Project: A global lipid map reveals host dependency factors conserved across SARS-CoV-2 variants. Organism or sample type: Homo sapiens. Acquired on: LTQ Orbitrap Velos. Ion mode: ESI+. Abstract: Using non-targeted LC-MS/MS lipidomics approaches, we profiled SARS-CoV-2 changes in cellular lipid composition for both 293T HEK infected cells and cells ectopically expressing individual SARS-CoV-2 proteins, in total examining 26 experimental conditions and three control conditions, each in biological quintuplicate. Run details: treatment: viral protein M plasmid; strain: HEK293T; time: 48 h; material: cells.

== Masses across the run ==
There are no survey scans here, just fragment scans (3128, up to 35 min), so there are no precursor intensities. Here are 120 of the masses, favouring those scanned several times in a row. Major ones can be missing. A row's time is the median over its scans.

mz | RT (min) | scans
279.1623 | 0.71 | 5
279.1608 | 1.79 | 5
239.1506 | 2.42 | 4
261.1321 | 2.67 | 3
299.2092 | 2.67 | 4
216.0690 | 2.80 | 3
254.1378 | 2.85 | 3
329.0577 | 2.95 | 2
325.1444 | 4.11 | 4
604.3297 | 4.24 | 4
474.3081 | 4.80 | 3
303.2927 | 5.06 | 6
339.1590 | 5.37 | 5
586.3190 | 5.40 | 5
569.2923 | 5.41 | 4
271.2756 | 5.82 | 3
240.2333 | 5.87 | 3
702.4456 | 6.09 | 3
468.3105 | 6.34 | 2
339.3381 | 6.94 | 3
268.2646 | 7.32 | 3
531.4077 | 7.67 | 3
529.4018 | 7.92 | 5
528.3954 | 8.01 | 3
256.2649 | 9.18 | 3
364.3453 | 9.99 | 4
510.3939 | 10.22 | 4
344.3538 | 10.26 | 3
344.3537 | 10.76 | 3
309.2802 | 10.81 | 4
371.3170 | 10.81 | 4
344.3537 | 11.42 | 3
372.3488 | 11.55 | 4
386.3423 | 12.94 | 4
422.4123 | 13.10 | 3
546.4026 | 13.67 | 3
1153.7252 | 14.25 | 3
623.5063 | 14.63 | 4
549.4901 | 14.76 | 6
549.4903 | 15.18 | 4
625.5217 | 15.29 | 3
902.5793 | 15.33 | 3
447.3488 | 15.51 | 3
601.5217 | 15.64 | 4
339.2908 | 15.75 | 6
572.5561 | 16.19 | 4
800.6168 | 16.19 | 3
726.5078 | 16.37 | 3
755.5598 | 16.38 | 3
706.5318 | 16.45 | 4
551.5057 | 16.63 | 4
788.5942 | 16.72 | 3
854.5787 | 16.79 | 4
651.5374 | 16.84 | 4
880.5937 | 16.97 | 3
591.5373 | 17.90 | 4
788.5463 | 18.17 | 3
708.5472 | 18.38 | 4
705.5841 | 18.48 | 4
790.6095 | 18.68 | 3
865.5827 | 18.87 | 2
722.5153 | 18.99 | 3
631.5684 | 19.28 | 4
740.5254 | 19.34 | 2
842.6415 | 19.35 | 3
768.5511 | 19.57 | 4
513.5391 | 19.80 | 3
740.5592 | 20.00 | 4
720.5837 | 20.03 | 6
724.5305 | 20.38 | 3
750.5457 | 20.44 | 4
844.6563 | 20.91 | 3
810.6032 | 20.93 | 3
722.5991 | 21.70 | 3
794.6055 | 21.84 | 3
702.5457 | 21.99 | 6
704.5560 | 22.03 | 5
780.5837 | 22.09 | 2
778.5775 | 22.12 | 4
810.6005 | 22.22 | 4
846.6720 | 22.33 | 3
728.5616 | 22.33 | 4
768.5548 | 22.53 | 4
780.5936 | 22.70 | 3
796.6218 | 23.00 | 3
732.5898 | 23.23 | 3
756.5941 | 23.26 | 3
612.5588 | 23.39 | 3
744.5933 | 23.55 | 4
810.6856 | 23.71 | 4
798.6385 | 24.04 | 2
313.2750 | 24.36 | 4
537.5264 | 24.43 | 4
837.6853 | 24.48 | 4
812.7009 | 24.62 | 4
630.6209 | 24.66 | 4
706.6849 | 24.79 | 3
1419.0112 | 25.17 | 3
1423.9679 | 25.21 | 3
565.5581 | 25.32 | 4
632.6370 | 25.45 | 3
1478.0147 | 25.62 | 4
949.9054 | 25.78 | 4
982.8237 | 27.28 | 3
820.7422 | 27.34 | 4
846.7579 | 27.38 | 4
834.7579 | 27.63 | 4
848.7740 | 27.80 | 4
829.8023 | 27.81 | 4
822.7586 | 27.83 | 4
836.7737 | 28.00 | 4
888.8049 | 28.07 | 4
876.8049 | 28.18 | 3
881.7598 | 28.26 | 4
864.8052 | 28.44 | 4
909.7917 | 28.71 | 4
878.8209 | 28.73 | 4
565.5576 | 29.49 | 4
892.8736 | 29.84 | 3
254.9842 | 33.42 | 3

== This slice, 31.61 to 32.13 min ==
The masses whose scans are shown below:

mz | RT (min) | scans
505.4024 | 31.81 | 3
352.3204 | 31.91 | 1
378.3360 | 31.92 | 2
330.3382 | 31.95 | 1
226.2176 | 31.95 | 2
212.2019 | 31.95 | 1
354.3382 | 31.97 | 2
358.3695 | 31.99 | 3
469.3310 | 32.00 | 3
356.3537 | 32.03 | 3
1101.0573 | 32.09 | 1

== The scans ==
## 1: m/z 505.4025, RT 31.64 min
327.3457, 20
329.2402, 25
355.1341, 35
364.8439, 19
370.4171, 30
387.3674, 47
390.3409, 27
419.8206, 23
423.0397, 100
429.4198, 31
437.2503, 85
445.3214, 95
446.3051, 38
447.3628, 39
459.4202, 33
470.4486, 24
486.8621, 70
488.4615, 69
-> Ion formula probably C30H53N2O4+. A better scan would help confirm this. Some main peaks are unassigned, so the spectrum may be mixed.

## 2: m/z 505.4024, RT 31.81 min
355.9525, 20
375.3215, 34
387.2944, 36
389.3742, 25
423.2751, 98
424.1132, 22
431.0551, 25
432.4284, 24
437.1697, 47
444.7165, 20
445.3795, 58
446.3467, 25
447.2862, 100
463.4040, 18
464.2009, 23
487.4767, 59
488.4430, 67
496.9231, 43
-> Ion formula probably C30H53N2O4+. A better scan would help confirm this. Some main peaks are unassigned, so the spectrum may be mixed.

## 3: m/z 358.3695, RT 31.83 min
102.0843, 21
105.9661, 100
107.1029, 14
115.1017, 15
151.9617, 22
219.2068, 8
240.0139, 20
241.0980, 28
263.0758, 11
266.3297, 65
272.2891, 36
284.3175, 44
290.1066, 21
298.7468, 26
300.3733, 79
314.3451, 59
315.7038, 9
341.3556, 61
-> Ion formula probably C22H48NO2+. Some main peaks are unassigned, so the spectrum may be mixed.

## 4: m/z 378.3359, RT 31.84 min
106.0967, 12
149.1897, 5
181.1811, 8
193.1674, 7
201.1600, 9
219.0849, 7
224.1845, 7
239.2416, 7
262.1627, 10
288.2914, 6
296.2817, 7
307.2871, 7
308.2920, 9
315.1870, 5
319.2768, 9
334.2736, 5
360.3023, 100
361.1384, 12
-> Ion formula C22H45NNaO2+; adduct and structure open. Another ion of the same compound would help confirm this.
Fragment ions:
- 288.2914 C17H38NO2+ (C5H7Na lost)
- 334.2736 C19H37NNaO2+ (C3H8 lost)

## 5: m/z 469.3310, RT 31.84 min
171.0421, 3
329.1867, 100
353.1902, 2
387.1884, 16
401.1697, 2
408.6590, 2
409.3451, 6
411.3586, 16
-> Ion formula C28H46NaO4+; adduct and structure open. A better scan would help confirm this. Some main peaks are unassigned, so the spectrum may be mixed.

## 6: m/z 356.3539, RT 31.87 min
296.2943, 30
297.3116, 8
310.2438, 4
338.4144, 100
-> Ion formula probably C22H46NO2+. Some main peaks are unassigned, so the spectrum may be mixed.

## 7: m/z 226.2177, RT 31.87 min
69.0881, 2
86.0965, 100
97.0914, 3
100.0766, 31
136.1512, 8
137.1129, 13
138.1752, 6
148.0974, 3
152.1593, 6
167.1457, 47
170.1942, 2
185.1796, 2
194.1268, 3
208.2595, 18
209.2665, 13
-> Ion formula probably C14H28NO+.
Fragment ions:
- 86.0965 C5H12N+
- 100.0766 C5H10NO+

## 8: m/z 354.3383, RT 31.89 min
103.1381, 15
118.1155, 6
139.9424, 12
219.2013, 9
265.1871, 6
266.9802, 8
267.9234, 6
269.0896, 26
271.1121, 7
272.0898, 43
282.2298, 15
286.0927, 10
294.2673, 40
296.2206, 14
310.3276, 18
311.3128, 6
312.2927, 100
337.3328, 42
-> Ion formula probably C22H44NO2+. Some main peaks are unassigned, so the spectrum may be mixed.

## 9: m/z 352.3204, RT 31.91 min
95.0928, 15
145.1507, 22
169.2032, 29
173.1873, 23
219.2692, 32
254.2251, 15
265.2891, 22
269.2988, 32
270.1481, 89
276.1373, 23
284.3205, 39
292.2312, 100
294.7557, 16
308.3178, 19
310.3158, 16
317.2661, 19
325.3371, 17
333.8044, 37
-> Ion formula probably C20H43NNaO2+. Another ion of the same compound would help confirm this. Some main peaks are unassigned, so the spectrum may be mixed.

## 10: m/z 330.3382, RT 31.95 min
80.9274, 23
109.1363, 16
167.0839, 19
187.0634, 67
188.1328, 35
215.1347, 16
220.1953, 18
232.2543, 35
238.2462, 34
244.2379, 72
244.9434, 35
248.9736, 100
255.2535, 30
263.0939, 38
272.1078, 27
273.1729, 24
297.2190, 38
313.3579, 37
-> Ion formula probably C20H44NO2+. Some main peaks are unassigned, so the spectrum may be mixed.

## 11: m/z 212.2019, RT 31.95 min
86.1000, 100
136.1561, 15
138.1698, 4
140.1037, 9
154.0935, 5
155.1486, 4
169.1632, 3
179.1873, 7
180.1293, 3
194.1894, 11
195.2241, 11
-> Ion formula probably C13H26NO+. A better scan would help confirm this. Some main peaks are unassigned, so the spectrum may be mixed.

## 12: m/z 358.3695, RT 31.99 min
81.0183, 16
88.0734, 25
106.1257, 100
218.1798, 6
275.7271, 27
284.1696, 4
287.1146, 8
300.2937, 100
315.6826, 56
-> Ion formula probably C22H48NO2+. Some main peaks are unassigned, so the spectrum may be mixed.

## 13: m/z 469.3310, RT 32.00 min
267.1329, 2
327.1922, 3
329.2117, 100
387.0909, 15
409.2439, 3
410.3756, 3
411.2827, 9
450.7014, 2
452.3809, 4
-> Likely formula C28H46O4 ([M+Na]+, ion C28H46NaO4+). A better scan would help confirm this.
Fragment ions:
- 329.2117 C21H29O3+

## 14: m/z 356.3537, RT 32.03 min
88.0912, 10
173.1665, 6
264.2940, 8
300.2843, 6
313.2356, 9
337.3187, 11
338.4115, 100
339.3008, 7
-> Ion formula C22H46NO2+; adduct and structure open. Some main peaks are unassigned, so the spectrum may be mixed.

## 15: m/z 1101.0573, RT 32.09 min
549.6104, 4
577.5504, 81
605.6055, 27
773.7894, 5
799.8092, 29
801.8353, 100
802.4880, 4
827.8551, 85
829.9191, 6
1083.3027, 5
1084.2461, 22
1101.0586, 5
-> Ion formula probably C71H138NO6+. A better scan would help confirm this.

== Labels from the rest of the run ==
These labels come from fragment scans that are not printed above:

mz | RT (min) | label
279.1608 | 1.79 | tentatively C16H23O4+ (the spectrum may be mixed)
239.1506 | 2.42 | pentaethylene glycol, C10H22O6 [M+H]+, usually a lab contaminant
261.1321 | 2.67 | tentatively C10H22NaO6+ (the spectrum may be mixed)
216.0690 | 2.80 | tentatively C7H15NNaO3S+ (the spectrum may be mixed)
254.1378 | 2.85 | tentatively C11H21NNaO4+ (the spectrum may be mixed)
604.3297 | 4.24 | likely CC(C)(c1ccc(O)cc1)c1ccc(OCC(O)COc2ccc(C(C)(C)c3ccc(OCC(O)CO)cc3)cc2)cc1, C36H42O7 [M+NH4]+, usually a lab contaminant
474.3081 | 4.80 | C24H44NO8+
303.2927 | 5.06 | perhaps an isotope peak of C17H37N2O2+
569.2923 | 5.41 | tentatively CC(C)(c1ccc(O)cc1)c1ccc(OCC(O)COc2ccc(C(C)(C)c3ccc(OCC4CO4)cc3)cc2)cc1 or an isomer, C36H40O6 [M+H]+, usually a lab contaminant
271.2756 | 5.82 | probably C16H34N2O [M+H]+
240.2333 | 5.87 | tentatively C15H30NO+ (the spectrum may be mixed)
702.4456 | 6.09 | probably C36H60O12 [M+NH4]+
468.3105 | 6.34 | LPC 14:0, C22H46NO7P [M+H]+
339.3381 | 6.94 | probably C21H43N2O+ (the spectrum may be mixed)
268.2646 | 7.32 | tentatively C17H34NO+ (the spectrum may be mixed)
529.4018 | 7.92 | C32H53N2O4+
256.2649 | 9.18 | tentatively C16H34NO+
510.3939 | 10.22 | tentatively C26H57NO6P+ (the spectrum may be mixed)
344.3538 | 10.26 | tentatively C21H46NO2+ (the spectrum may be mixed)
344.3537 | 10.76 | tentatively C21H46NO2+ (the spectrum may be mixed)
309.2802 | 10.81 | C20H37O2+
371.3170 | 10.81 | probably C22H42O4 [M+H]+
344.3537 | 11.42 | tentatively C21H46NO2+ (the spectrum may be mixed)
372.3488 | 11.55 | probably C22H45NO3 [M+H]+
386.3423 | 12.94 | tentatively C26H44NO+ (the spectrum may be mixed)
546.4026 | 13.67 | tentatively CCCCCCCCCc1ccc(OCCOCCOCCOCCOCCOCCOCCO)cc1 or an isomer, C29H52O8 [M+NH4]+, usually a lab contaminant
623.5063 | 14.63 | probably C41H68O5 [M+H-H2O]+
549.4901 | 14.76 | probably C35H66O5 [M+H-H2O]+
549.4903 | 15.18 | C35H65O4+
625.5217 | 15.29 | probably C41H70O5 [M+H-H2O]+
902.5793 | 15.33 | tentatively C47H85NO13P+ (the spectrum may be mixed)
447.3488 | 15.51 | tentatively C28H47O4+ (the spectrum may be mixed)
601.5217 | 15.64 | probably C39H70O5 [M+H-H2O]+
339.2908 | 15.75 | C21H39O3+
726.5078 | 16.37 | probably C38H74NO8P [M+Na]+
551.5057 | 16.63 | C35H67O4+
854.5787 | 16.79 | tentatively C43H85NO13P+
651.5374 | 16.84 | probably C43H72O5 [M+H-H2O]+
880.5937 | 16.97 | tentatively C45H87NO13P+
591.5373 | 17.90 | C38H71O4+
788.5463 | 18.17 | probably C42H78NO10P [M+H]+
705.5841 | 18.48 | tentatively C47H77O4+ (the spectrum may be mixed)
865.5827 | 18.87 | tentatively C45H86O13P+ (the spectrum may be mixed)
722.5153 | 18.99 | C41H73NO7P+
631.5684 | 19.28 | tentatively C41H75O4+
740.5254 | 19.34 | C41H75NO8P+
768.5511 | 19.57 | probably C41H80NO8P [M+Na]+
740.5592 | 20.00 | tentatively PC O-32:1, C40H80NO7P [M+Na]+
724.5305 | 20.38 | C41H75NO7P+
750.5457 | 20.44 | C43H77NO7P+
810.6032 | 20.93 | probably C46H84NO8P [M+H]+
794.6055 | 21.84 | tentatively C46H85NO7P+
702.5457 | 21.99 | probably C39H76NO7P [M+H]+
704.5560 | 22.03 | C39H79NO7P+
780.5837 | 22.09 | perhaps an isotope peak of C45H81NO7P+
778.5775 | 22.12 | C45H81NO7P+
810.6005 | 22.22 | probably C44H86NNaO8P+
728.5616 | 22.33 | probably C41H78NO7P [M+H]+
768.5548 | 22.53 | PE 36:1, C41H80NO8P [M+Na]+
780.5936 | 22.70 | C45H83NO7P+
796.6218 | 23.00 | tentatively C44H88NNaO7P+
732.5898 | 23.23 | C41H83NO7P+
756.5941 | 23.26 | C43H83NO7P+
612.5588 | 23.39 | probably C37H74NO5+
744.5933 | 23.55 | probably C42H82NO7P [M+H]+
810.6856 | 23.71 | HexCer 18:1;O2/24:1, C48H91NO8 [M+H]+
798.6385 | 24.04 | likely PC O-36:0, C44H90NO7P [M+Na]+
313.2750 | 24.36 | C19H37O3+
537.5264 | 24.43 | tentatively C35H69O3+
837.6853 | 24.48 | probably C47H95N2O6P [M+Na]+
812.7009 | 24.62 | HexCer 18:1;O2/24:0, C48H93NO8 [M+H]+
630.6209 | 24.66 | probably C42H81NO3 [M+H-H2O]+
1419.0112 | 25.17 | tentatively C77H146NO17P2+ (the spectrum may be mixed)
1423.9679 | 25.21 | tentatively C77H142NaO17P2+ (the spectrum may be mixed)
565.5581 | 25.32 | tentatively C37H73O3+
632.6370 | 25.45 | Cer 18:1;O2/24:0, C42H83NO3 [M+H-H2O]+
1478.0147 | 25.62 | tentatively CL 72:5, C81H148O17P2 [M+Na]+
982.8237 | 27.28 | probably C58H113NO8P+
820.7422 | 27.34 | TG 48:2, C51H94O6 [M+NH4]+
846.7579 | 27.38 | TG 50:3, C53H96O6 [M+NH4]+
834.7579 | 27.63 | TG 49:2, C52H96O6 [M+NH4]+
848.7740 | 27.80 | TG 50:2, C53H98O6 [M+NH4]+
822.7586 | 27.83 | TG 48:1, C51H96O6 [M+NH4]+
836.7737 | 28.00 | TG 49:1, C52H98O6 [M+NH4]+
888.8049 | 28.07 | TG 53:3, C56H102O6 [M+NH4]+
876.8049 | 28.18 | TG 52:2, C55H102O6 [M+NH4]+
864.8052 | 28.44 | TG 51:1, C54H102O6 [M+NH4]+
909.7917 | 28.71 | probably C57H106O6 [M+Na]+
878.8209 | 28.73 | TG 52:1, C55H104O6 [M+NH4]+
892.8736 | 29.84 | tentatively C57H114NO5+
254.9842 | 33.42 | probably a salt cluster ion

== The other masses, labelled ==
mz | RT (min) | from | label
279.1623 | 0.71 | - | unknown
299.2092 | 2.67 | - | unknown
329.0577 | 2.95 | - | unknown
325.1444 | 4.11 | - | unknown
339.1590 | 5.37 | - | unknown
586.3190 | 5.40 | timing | probably [M+NH4]+ of the molecule that gives 569.2923 (C36H40O6), usually a lab contaminant
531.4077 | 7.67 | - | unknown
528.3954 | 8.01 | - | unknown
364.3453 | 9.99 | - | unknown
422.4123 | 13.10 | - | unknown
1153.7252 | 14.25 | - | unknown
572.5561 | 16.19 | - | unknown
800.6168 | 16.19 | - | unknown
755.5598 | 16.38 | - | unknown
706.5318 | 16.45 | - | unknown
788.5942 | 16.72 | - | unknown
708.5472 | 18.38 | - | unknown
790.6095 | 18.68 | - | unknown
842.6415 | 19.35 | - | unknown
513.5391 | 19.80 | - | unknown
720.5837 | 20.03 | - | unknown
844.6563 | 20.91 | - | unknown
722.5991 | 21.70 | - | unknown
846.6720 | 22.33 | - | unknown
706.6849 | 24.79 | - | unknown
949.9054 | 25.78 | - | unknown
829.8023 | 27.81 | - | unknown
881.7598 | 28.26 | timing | probably [M+Na]+ of the molecule that gives 876.8049 (TG 52:2)
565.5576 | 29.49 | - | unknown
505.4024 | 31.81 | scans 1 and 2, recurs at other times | tentatively C30H53N2O4+ (the spectrum may be mixed) (perhaps background, or a peak's tail)
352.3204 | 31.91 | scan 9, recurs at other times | tentatively C20H43NNaO2+ (the spectrum may be mixed) (perhaps background, or a peak's tail)
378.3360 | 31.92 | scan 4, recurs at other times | probably C22H45NNaO2+ (perhaps background, or a peak's tail)
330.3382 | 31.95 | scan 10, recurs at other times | tentatively C20H44NO2+ (the spectrum may be mixed) (perhaps background, or a peak's tail)
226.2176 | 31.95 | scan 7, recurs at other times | tentatively C14H28NO+ (perhaps background, or a peak's tail)
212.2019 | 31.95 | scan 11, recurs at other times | tentatively C13H26NO+ (the spectrum may be mixed) (perhaps background, or a peak's tail)
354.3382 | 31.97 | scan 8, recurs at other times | tentatively C22H44NO2+ (the spectrum may be mixed) (perhaps background, or a peak's tail)
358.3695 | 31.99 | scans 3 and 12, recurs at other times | tentatively C22H48NO2+ (the spectrum may be mixed) (perhaps background, or a peak's tail)
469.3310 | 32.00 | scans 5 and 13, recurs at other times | probably C28H46O4 [M+Na]+ (perhaps background, or a peak's tail)
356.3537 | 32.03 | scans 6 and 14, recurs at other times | tentatively C22H46NO2+ (the spectrum may be mixed) (perhaps background, or a peak's tail)
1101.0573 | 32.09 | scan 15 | tentatively C71H138NO6+

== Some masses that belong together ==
- At 5.41 min, 2 masses probably come from one molecule, tentatively CC(C)(c1ccc(O)cc1)c1ccc(OCC(O)COc2ccc(C(C)(C)c3ccc(OCC4CO4)cc3)cc2)cc1 or an isomer (C36H40O6), usually a lab contaminant: 569.2923 [M+H]+ and 586.3190 [M+NH4]+.
- At 28.18 min, 2 masses probably come from one molecule, TG 52:2 (C55H102O6): 876.8049 [M+NH4]+ and 881.7598 [M+Na]+.